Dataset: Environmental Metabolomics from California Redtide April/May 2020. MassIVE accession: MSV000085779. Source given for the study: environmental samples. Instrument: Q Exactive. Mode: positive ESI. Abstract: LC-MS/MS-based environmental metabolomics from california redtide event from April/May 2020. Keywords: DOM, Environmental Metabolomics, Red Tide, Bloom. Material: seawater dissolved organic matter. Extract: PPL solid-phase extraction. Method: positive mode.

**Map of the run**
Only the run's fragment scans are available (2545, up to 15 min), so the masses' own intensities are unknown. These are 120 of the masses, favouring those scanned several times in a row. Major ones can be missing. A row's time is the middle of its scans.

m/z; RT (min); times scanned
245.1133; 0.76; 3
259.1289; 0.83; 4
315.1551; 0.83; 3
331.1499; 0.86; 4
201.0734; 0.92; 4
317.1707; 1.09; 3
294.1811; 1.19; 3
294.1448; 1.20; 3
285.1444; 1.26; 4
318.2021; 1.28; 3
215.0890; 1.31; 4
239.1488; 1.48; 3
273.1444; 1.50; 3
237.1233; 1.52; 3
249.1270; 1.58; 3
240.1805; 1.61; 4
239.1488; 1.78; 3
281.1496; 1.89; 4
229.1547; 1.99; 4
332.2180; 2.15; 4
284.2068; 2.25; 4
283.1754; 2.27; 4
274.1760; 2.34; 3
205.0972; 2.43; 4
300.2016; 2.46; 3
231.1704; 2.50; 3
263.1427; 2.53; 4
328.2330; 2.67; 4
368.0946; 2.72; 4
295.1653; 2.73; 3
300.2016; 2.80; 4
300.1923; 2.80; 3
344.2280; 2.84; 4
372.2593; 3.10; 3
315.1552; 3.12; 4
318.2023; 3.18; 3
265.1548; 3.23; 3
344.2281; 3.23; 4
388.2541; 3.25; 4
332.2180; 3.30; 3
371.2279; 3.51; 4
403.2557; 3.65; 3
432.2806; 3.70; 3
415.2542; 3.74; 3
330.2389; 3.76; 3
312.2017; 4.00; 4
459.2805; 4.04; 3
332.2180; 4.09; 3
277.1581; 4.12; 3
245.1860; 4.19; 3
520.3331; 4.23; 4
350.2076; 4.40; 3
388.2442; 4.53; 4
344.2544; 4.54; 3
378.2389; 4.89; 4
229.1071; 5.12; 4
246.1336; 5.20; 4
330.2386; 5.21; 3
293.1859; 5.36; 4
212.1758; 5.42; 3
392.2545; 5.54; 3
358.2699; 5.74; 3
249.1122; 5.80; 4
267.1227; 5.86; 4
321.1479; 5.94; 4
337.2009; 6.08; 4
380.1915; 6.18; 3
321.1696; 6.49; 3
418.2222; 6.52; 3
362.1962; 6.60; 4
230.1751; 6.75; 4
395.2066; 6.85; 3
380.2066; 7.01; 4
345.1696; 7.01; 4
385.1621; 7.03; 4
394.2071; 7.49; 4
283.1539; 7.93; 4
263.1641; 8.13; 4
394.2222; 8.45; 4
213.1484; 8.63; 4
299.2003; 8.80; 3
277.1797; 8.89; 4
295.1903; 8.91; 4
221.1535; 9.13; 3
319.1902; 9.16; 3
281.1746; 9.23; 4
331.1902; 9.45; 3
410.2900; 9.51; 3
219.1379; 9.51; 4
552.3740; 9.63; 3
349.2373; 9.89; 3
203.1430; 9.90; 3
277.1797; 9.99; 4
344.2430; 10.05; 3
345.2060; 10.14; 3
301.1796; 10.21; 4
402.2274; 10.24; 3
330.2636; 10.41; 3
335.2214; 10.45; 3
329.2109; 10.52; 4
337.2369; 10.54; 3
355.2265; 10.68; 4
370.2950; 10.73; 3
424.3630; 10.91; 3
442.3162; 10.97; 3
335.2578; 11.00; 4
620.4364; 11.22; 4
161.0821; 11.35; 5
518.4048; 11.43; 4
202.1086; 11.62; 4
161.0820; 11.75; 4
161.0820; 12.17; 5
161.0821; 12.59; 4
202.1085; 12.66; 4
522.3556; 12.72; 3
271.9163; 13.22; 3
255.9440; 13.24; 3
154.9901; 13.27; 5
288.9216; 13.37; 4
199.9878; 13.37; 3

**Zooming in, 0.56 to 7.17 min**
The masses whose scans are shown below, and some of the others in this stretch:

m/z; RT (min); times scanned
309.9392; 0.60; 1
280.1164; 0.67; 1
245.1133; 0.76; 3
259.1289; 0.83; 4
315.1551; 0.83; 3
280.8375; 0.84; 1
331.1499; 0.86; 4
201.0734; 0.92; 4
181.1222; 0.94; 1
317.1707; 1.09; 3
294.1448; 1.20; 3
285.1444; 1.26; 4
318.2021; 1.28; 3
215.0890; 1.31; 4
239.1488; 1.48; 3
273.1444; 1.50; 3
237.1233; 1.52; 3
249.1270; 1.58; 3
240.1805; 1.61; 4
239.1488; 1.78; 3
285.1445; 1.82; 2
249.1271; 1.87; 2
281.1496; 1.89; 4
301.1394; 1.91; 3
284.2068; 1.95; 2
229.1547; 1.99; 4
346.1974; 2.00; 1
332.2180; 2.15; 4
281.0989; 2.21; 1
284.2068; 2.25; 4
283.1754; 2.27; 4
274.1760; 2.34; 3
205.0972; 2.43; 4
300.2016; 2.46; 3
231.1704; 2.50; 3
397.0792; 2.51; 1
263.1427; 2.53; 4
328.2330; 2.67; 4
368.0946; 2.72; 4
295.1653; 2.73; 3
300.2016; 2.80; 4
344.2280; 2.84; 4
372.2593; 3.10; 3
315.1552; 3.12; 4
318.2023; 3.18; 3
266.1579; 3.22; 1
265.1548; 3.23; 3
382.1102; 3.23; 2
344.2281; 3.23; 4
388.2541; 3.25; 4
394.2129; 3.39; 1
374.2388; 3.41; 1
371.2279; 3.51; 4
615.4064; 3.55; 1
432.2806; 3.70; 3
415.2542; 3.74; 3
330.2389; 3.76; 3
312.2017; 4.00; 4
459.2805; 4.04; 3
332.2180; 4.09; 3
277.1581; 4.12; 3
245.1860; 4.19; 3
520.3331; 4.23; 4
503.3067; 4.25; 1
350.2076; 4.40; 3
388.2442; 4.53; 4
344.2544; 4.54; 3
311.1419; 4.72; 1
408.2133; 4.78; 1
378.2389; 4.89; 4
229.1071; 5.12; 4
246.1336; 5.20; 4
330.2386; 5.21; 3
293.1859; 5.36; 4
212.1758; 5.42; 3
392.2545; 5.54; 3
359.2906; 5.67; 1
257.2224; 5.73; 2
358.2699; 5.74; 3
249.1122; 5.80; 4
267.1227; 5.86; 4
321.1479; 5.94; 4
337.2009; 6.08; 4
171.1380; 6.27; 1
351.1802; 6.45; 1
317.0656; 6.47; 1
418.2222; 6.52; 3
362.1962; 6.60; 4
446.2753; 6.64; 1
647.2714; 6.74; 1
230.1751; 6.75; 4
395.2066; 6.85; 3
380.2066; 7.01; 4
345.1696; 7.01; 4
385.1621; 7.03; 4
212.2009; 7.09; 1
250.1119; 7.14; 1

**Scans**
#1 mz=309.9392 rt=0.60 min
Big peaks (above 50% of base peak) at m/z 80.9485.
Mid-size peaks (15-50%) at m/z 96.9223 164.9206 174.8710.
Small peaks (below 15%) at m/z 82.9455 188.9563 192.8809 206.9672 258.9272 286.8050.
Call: Likely inorganic or metal-containing ion. (p = 0.80)

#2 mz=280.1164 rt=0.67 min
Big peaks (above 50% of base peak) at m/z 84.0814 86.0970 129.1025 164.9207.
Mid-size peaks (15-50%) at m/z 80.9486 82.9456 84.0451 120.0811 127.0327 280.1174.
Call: Ion formula probably C12H19NNaO5+. This ion alone may not settle the call.

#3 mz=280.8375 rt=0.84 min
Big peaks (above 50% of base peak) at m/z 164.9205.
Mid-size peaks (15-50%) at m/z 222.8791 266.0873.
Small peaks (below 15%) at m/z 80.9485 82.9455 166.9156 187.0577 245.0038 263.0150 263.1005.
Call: Likely inorganic or metal-containing ion. (p = 0.80)

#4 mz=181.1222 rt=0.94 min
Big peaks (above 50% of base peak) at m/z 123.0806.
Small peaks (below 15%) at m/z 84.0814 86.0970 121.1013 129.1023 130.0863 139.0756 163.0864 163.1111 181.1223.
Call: C11H17O2+; most likely C11H16O2 as [M+H]+. No structure assigned. A better scan would help confirm this. (p = 0.86).
Possible structures for C11H16O2 [M+H]+ (probability):
- 4-methyl-4-(5-methylfuran-2-yl)pentan-2-one, CC(=O)CC(C)(C)c1ccc(C)o1 7%
- 1-(3,5-dimethylphenoxy)propan-2-ol, Cc1cc(C)cc(OCC(C)O)c1 3%
- other 90%

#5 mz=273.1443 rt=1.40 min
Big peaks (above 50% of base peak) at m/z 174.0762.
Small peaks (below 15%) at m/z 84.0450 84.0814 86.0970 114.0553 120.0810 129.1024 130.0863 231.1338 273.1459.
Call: C12H21N2O5+; most likely C12H20N2O5 as [M+H]+. No structure assigned. (p = 0.77).
Fragment ions:
- 84.0814 C5H10N+
- 86.0970 C5H12N+
- 114.0553 C5H8NO2+
- 129.1024 C6H13N2O+
- 174.0762 C7H12NO4+ (loss of C5H9NO)
- 273.1459 C12H21N2O5+ (precursor)

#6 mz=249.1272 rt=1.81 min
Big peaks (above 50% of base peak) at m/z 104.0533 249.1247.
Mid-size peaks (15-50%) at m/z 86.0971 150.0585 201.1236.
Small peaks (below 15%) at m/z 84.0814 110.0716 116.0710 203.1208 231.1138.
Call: Losses from the precursor: CH4S to 201.1236. Candidate ion formulas, none certain: C10H21N2O3S+ 0.81. The first would be C10H20N2O3S as [M+H]+. Under C10H21N2O3S+: assigned ions: 203.1208 C9H19N2OS+, 201.1236 C9H17N2O3+, 150.0585 C5H12NO2S+, 116.0710 C5H10NO2+, 104.0533 C4H10NS+, 86.0971 C5H12N+, 84.0814 C5H10N+. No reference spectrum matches. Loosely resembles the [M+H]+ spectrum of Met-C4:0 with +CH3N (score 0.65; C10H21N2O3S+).

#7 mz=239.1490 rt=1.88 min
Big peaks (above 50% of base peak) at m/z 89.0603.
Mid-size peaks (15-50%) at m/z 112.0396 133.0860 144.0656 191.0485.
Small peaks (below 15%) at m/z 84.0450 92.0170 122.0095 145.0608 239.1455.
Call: [M+H]+ of C10H22O6; best candidate, uncertain: pentaethylene glycol, OCCOCCOCCOCCOCCO. (p = 0.51).
Possible structures for C10H22O6 [M+H]+ (probability):
- pentaethylene glycol, OCCOCCOCCOCCOCCO 51%
- other 49%
Fragment ions:
- 89.0603 C4H9O2+

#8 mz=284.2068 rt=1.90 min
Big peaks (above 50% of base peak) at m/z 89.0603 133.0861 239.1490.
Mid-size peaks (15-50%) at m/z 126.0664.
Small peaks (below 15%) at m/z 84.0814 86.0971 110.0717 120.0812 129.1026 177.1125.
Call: C12H30NO6+; most likely C12H26O6 as [M+NH4]+. No structure assigned. (p = 0.84).
Fragment ions:
- 89.0603 C4H9O2+
- 239.1490 C10H23O6+ (loss of C2H7N)

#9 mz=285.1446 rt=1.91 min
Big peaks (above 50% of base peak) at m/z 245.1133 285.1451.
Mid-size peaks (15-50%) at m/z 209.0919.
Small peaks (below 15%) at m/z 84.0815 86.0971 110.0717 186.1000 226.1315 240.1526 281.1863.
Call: Ion formula probably C13H21N2O5+. A better scan would help confirm this. (p = 0.73).
Possible structures for C13H20N2O5 [M+H]+ (probability):
- Palythene, CC=CNC1=C(OC)C(=NCC(=O)O)CC(O)(CO)C1 12%
- other 88%
Fragment ions:
- 84.0815 C5H10N+
- 86.0971 C5H12N+
- 209.0919 C10H13N2O3+ (loss of C3H8O2)
- 226.1315 C11H18N2O3+•
- 245.1133 C10H17N2O5+ (loss of C3H4)
- 285.1451 C13H21N2O5+ (precursor)

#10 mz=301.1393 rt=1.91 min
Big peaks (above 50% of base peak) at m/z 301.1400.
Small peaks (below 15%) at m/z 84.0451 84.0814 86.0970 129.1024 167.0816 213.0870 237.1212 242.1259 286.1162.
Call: Ion formula probably C13H21N2O6+. (p = 0.61).
Fragment ions:
- 84.0451 C4H6NO+
- 84.0814 C5H10N+
- 86.0970 C5H12N+
- 129.1024 C6H13N2O+
- 167.0816 C8H11N2O2+
- 213.0870 C9H13N2O4+ (loss of C4H8O2)
- 242.1259 C11H18N2O4+•
- 286.1162 C12H18N2O6+•
- 301.1400 C13H21N2O6+ (precursor)

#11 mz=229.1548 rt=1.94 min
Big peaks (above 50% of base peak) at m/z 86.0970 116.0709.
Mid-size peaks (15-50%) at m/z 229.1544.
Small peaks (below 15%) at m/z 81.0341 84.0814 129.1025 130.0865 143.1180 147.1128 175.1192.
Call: [M+H]+ of C11H20N2O3; a weak lead is H-Ile-Pro-OH, CCC(C)C(N)C(=O)N1CCCC1C(=O)O or something close to it. (p = 0.51).
Possible structures for C11H20N2O3 [M+H]+ (probability):
- H-Ile-Pro-OH, CCC(C)C(N)C(=O)N1CCCC1C(=O)O 18%
- Leucylproline, CC(C)CC(N)C(=O)N1CCCC1C(=O)O 14%
- other 68%
Fragment ions:
- 81.0341 C5H5O+
- 84.0814 C5H10N+
- 86.0970 C5H12N+
- 116.0709 C5H10NO2+
- 129.1025 C6H13N2O+
- 229.1544 C11H21N2O3+ (precursor)

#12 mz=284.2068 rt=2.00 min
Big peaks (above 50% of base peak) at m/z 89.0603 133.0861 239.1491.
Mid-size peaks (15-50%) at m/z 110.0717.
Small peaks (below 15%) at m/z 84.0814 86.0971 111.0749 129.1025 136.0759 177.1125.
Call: C12H30NO6+; most likely C12H26O6 as [M+NH4]+. No structure assigned. (p = 0.85). Likely class: Organooxygen compounds.
Fragment ions:
- 89.0603 C4H9O2+
- 239.1491 C10H23O6+ (loss of C2H7N)

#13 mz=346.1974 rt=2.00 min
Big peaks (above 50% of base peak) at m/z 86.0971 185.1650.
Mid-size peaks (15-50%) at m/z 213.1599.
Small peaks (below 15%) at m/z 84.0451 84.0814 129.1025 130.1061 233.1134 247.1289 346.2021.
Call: C15H28N3O6+; most likely C15H27N3O6 as [M+H]+. No structure assigned. (p = 0.99).
Fragment ions:
- 84.0814 C5H10N+
- 86.0971 C5H12N+
- 129.1025 C6H13N2O+
- 185.1650 C10H21N2O+
- 213.1599 C11H21N2O2+
- 233.1134 C9H17N2O5+
- 247.1289 C10H19N2O5+ (loss of C5H9NO)

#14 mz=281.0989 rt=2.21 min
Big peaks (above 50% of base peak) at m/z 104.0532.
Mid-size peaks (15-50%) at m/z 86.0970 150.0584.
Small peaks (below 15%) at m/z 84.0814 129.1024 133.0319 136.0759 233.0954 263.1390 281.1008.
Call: Likely H-met-met-oh, CSCCC(N)C(=O)NC(CCSC)C(=O)O or a close isomer (C10H20N2O3S2, [M+H]+). (p = 0.75). Likely class: Carboxylic acids and derivatives.
Fragment ions:
- 84.0814 C5H10N+
- 86.0970 C5H12N+
- 104.0532 C4H10NS+
- 129.1024 C6H13N2O+
- 133.0319 C5H9O2S+
- 136.0759 C8H10NO+
- 150.0584 C5H12NO2S+
- 233.0954 C9H17N2O3S+ (loss of CH4S)
- 281.1008 C10H21N2O3S2+ (precursor)

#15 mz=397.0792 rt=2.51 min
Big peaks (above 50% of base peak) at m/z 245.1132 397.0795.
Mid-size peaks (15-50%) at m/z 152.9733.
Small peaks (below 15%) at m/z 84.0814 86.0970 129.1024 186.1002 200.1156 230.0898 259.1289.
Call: Low-mass fragments fit 129.1024 C6H13N2O+, 86.0970 C5H12N+, 84.0814 C5H10N+. No formula scored well. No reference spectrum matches.

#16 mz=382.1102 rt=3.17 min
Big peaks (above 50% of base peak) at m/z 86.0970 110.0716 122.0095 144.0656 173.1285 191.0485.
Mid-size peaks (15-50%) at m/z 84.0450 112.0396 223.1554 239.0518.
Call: Ion formula probably C13H24N3O6S2+. (p = 0.59).
Fragment ions:
- 84.0450 C4H6NO+
- 86.0970 C5H12N+
- 110.0716 C5H8N3+
- 112.0396 C5H6NO2+
- 144.0656 C6H10NO3+
- 173.1285 C8H17N2O2+
- 191.0485 C6H11N2O3S+
- 239.0518 C7H15N2O3S2+

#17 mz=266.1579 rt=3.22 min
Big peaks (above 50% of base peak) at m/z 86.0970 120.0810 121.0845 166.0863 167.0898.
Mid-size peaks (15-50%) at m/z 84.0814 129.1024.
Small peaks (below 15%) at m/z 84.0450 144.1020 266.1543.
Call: Ion formula probably C14H21N2O3+. What was isolated is the M+1 isotope of that ion. (p = 0.67)

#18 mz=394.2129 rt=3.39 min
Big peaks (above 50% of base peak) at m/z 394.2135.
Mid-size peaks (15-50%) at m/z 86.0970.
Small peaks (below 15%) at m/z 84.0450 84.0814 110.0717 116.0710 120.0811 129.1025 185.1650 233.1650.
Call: Candidate ion formulas, none certain: C23H28N3O3+ 0.63. The first would be C23H27N3O3 as [M+H]+. Under C23H28N3O3+: assigned product ions: 233.1650 C14H21N2O+, 185.1650 C10H21N2O+, 129.1025 C6H13N2O+, 120.0811 C8H10N+, 116.0710 C5H10NO2+, 110.0717 C5H8N3+, 86.0970 C5H12N+, 84.0814 C5H10N+, 84.0450 C4H6NO+. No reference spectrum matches.

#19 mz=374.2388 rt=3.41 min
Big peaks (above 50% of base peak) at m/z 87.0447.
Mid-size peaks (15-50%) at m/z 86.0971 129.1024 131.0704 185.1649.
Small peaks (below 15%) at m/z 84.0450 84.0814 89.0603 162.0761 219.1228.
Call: Low-mass fragments fit 131.0704 C6H11O3+, 129.1024 C6H13N2O+, 89.0603 C4H9O2+, 87.0447 C4H7O2+, 86.0971 C5H12N+, 84.0814 C5H10N+, 84.0450 C4H6NO+. Often a marker: 86.0971 (leucine or isoleucine immonium); isomers are possible. No formula scored well. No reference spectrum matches.

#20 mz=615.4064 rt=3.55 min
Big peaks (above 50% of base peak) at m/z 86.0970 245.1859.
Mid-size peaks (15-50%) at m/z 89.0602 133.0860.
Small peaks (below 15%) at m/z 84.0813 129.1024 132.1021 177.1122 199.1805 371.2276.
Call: Low-mass fragments fit 132.1021 C6H14NO2+, 89.0602 C4H9O2+, 86.0970 C5H12N+. Often a marker: 89.0602 (polyethylene glycol unit), 86.0970 (leucine or isoleucine immonium); isomers are possible. No formula scored well. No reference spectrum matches.

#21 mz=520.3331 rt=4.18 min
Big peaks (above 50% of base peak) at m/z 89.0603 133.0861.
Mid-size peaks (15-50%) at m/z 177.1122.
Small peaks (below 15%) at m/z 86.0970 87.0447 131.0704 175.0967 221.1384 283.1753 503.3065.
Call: Level 2: undecaethylene glycol | C22H46O12 | [M+NH4]+ | OCCOCCOCCOCCOCCOCCOCCOCCOCCOCCOCCO.
Fragment ions:
- 87.0447 C4H7O2+
- 89.0603 C4H9O2+
- 131.0704 C6H11O3+
- 175.0967 C8H15O4+
- 177.1122 C8H17O4+
- 221.1384 C10H21O5+
- 503.3065 C22H47O12+ (loss of NH3)

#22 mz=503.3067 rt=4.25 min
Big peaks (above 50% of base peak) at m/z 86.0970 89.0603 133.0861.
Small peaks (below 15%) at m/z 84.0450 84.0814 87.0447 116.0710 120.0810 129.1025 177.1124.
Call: Appears at about the same time as scan 21, and together they fit one molecule, C22H46O12, as [M+NH4]+ there and [M+H]+ here. Going by this scan only: Low-mass fragments fit 129.1025 C6H13N2O+, 120.0810 C8H10N+, 116.0710 C5H10NO2+, 89.0603 C4H9O2+, 87.0447 C4H7O2+, 86.0970 C5H12N+, 84.0814 C5H10N+, 84.0450 C4H6NO+. Often a marker: 89.0603 (polyethylene glycol unit), 86.0970 (leucine or isoleucine immonium); isomers are possible. No formula scored well. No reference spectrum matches.

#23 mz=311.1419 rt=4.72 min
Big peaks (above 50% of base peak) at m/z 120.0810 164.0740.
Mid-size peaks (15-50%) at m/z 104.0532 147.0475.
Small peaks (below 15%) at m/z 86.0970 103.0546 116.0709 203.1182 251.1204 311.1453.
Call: Likely COC(=O)C(CCSC)NC(=O)C(N)Cc1ccccc1 or a close isomer (C15H22N2O3S, [M+H]+). (p = 0.74).
Fragment ions:
- 104.0532 C4H10NS+
- 120.0810 C8H10N+
- 147.0475 C6H11O2S+
- 164.0740 C6H14NO2S+
- 203.1182 C12H15N2O+
- 311.1453 C15H23N2O3S+ (precursor)

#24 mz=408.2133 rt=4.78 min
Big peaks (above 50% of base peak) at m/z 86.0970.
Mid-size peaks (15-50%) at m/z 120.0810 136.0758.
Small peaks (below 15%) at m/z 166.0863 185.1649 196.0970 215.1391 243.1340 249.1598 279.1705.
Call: C20H30N3O6+; most likely C20H29N3O6 as [M+H]+. No structure assigned. (p = 0.97).
Possible structures for C20H29N3O6 [M+H]+ (probability):
- Glu-Leu-Phe, CC(C)CC(NC(=O)C(N)CCC(=O)O)C(=O)NC(Cc1ccccc1)C(=O)O 8%
- Glu-Ile-Phe, CCC(C)C(NC(=O)C(N)CCC(=O)O)C(=O)NC(Cc1ccccc1)C(=O)O 3%
- other 89%
Fragment ions:
- 86.0970 C5H12N+
- 120.0810 C8H10N+
- 136.0758 C8H10NO+
- 166.0863 C9H12NO2+
- 185.1649 C10H21N2O+
- 196.0970 C10H14NO3+
- 215.1391 C10H19N2O3+
- 243.1340 C11H19N2O4+
- 249.1598 C14H21N2O2+
- 279.1705 C15H23N2O3+

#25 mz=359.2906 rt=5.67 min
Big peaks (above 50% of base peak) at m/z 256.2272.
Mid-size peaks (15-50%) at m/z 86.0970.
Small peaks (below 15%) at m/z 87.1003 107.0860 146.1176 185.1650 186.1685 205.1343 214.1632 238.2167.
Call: Low-mass fragments fit 86.0970 C5H12N+. Often a marker: 86.0970 (leucine or isoleucine immonium); isomers are possible. Candidate ion formulas, none certain: C19H39N2O4+ 0.47. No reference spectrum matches.

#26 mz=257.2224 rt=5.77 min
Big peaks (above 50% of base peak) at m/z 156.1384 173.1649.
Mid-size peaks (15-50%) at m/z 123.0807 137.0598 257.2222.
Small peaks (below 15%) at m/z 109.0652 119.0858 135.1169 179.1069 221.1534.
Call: C14H29N2O2+; most likely C14H28N2O2 as [M+H]+. No structure assigned. A better scan would help confirm this. (p = 0.92).
Fragment ions:
- 109.0652 C7H9O+
- 119.0858 C9H11+
- 135.1169 C10H15+
- 137.0598 C8H9O2+
- 156.1384 C9H18NO+
- 173.1649 C9H21N2O+ (loss of C5H8O)
- 257.2222 C14H29N2O2+ (precursor)

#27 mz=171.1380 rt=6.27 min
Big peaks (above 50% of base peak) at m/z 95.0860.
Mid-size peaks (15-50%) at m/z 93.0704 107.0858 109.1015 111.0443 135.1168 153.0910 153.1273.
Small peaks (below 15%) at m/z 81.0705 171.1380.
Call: C10H19O2+; most likely C10H18O2 as [M+H]+. No structure assigned. (p = 0.97).
Possible structures for C10H18O2 [M+H]+ (probability):
- 3-propan-2-ylheptane-2,6-dione, CC(=O)CCC(C(C)=O)C(C)C 21%
- delta-Decalactone, CCCCCC1CCCC(=O)O1 8%
- decane-2,9-dione, CC(=O)CCCCCCC(C)=O 4%
- other 67%
Fragment ions:
- 81.0705 C6H9+ (loss of C4H10O2)
- 93.0704 C7H9+
- 95.0860 C7H11+ (loss of C3H8O2)
- 107.0858 C8H11+
- 109.1015 C8H13+ (loss of C2H6O2)
- 135.1168 C10H15+ (loss of 2 H2O)
- 153.1273 C10H17O+ (loss of H2O)
- 171.1380 C10H19O2+ (precursor)

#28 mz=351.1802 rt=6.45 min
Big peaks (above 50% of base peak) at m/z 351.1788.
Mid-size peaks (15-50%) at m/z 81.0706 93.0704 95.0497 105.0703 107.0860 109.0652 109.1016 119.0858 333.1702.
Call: Ion formula C19H27O6+; adduct and structure open. (p = 1.00).
Fragment ions:
- 81.0706 C6H9+
- 93.0704 C7H9+
- 95.0497 C6H7O+
- 105.0703 C8H9+
- 107.0860 C8H11+
- 109.0652 C7H9O+
- 109.1016 C8H13+
- 119.0858 C9H11+
- 333.1702 C19H25O5+ (loss of H2O)
- 351.1788 C19H27O6+ (precursor)

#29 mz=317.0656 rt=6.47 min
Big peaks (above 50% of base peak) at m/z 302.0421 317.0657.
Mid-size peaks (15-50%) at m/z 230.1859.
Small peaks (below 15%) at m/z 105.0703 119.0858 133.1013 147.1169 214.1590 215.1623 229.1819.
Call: Ion formula C16H13O7+; adduct and structure open. (p = 0.99).
Fragment ions:
- 105.0703 C8H9+
- 302.0421 C15H10O7+•
- 317.0657 C16H13O7+ (precursor)

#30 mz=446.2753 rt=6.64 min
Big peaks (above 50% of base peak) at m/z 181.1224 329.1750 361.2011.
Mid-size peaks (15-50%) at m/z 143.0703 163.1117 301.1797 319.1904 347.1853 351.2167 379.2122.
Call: C22H40NO8+; most likely C22H36O8 as [M+NH4]+. No structure assigned. (p = 0.93).
Fragment ions:
- 143.0703 C7H11O3+
- 163.1117 C11H15O+
- 181.1224 C11H17O2+
- 301.1797 C19H25O3+
- 319.1904 C19H27O4+
- 329.1750 C20H25O4+
- 347.1853 C20H27O5+
- 351.2167 C20H31O5+
- 361.2011 C21H29O5+
- 379.2122 C21H31O6+

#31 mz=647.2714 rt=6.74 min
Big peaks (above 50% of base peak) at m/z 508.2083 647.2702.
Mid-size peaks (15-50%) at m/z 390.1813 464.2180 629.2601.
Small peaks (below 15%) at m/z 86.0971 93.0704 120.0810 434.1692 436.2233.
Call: C34H39N4O9+; most likely C34H38N4O9 as [M+H]+. No structure assigned. (p = 0.97).
Fragment ions:
- 86.0971 C5H12N+
- 93.0704 C7H9+
- 120.0810 C8H10N+
- 390.1813 C23H24N3O3+
- 436.2233 C25H30N3O4+
- 464.2180 C26H30N3O5+
- 508.2083 C27H30N3O7+
- 629.2601 C34H37N4O8+ (loss of H2O)
- 647.2702 C34H39N4O9+ (precursor)

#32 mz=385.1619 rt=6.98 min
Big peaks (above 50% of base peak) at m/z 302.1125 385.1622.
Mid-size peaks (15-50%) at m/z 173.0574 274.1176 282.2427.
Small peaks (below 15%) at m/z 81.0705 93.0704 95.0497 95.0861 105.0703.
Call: C20H26NaO6+; most likely C20H26O6 as [M+Na]+. No structure assigned. (p = 0.94).
Possible structures for C20H26O6 [M+Na]+ (probability):
- Enmein, C=C1C(=O)C23CC1CCC2C12COC(O)C1C(C)(C)C(O)CC2OC3=O 6%
- Secoisolariciresinol, COc1cc(CC(CO)C(CO)Cc2ccc(O)c(OC)c2)ccc1O 4%
- other 90%
Fragment ions:
- 173.0574 C9H10NaO2+
- 274.1176 C14H19NaO4+•
- 302.1125 C15H19NaO5+•
- 385.1622 C20H26NaO6+ (precursor)

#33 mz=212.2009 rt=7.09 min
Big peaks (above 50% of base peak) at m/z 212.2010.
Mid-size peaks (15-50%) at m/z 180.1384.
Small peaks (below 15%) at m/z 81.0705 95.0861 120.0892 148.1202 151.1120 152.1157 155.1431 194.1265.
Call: Ion formula probably C13H26NO+.

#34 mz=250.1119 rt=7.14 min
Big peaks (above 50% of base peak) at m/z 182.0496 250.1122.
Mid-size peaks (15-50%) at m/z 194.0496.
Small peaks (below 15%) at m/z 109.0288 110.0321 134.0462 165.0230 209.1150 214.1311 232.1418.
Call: Ion formula C11H16N5S+; adduct and structure open. (p = 1.00).
Fragment ions:
- 134.0462 C5H4N5+
- 182.0496 C6H8N5S+ (loss of C5H8)
- 194.0496 C7H8N5S+ (loss of C4H8)
- 250.1122 C11H16N5S+ (precursor)

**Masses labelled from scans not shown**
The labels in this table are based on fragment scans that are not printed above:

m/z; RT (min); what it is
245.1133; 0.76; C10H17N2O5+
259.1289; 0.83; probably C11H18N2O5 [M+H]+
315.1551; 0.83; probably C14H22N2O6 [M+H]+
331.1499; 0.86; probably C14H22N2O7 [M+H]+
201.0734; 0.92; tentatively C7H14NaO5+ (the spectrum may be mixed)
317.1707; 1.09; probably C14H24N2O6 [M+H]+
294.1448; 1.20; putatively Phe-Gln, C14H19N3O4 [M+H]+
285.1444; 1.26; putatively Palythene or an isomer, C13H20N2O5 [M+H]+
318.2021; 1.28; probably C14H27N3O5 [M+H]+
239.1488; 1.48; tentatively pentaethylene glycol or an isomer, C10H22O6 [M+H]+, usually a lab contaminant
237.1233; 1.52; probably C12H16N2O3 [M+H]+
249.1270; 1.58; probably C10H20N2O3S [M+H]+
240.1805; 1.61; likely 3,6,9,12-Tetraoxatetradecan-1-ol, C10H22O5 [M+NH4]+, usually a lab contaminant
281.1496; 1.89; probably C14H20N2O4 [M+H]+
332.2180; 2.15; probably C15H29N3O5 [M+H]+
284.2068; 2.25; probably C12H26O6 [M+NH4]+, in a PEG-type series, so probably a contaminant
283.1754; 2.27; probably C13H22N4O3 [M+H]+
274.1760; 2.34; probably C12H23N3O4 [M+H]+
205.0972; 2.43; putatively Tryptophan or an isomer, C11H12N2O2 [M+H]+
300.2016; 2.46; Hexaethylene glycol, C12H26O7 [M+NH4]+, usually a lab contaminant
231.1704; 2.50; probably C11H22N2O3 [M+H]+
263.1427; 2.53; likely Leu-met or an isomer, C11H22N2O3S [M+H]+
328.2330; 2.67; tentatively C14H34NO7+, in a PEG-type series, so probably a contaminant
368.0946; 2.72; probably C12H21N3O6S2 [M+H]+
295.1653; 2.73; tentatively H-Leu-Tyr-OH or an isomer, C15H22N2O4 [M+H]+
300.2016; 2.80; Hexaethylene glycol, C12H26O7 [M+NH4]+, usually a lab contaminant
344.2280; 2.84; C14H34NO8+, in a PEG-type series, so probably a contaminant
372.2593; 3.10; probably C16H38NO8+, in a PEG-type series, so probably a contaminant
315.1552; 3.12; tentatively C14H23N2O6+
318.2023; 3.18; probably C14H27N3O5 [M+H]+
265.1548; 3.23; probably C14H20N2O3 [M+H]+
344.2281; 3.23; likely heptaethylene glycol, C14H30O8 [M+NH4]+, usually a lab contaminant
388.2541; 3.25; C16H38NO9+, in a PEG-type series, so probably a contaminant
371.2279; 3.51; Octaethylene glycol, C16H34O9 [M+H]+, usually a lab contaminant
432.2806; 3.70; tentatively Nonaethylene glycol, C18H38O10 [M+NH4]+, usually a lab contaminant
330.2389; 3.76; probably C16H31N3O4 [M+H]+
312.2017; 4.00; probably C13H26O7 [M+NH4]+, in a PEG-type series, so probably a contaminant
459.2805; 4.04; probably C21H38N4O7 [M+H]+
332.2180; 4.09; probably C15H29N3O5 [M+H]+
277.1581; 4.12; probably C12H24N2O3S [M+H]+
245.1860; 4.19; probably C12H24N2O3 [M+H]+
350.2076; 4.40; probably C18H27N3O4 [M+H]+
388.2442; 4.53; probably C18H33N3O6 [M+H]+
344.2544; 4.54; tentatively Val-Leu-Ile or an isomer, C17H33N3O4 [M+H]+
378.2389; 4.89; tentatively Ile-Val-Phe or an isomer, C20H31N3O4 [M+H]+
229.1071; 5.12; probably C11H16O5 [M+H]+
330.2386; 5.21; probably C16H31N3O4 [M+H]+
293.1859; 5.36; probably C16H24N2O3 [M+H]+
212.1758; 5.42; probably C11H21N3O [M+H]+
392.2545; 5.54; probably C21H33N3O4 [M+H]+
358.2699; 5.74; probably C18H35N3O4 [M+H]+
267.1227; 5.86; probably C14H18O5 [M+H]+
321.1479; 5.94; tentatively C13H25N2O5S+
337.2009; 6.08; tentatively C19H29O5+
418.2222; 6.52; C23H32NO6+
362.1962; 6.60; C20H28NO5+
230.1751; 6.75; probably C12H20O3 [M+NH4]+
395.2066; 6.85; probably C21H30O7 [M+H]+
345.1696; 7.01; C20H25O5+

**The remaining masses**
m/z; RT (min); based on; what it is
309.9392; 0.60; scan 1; probably an inorganic or metal-containing ion
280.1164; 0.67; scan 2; tentatively C12H19NNaO5+
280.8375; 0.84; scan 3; probably an inorganic or metal-containing ion
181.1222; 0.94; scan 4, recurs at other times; probably C11H16O2 [M+H]+ (perhaps background, or a peak's tail)
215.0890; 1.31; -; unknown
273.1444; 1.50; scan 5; probably C12H20N2O5 [M+H]+
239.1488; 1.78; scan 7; tentatively pentaethylene glycol, C10H22O6 [M+H]+, usually a lab contaminant
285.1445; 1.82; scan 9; tentatively C13H21N2O5+
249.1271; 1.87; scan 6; unknown
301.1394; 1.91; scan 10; tentatively C13H21N2O6+
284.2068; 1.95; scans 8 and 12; probably C12H26O6 [M+NH4]+
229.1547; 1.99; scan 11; tentatively H-Ile-Pro-OH or an isomer, C11H20N2O3 [M+H]+
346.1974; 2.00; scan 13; probably C15H27N3O6 [M+H]+
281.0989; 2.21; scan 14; likely H-met-met-oh or an isomer, C10H20N2O3S2 [M+H]+
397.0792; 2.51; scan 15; unknown
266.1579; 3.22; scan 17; perhaps an isotope peak of C14H21N2O3+
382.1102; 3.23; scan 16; tentatively C13H24N3O6S2+
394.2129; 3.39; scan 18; unknown
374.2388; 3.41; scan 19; unknown
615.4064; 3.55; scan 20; unknown
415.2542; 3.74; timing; probably [M+H]+ of the molecule that gives 432.2806 (tentatively Nonaethylene glycol), usually a lab contaminant
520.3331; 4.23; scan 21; putatively undecaethylene glycol, C22H46O12 [M+NH4]+, usually a lab contaminant
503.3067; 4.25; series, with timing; probably [M+H]+ of the molecule that gives 520.3331 (putatively undecaethylene glycol), usually a lab contaminant
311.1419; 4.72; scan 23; likely COC(=O)C(CCSC)NC(=O)C(N)Cc1ccccc1 or an isomer, C15H22N2O3S [M+H]+
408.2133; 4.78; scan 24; probably C20H29N3O6 [M+H]+
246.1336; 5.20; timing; probably [M+NH4]+ of the molecule that gives 229.1071 (C11H16O5)
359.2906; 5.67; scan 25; unknown
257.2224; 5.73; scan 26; probably C14H28N2O2 [M+H]+
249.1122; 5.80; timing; probably [M+H-H2O]+ of the molecule that gives 267.1227 (C14H18O5)
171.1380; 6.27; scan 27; probably C10H18O2 [M+H]+
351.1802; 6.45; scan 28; C19H27O6+
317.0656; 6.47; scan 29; C16H13O7+
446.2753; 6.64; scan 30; probably C22H36O8 [M+NH4]+
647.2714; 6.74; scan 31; probably C34H38N4O9 [M+H]+
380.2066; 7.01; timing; probably [M+NH4]+ of the molecule that gives 385.1621 (C20H26O6)
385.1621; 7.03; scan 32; probably C20H26O6 [M+Na]+
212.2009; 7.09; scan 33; tentatively C13H26NO+
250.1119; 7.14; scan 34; C11H16N5S+

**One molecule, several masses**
- At 3.70 min, 2 masses probably come from one molecule, tentatively Nonaethylene glycol (C18H38O10), usually a lab contaminant: 432.2806 [M+NH4]+ and 415.2542 [M+H]+.
- At 4.23 min, 2 masses probably come from one molecule, putatively undecaethylene glycol (C22H46O12), usually a lab contaminant: 520.3331 [M+NH4]+ and 503.3067 [M+H]+.
- At 5.12 min, 2 masses probably come from one molecule, C11H16O5: 229.1071 [M+H]+ and 246.1336 [M+NH4]+.
- At 5.86 min, 2 masses probably come from one molecule, C14H18O5: 267.1227 [M+H]+ and 249.1122 [M+H-H2O]+.
- At 7.03 min, 2 masses probably come from one molecule, C20H26O6: 385.1621 [M+Na]+ and 380.2066 [M+NH4]+.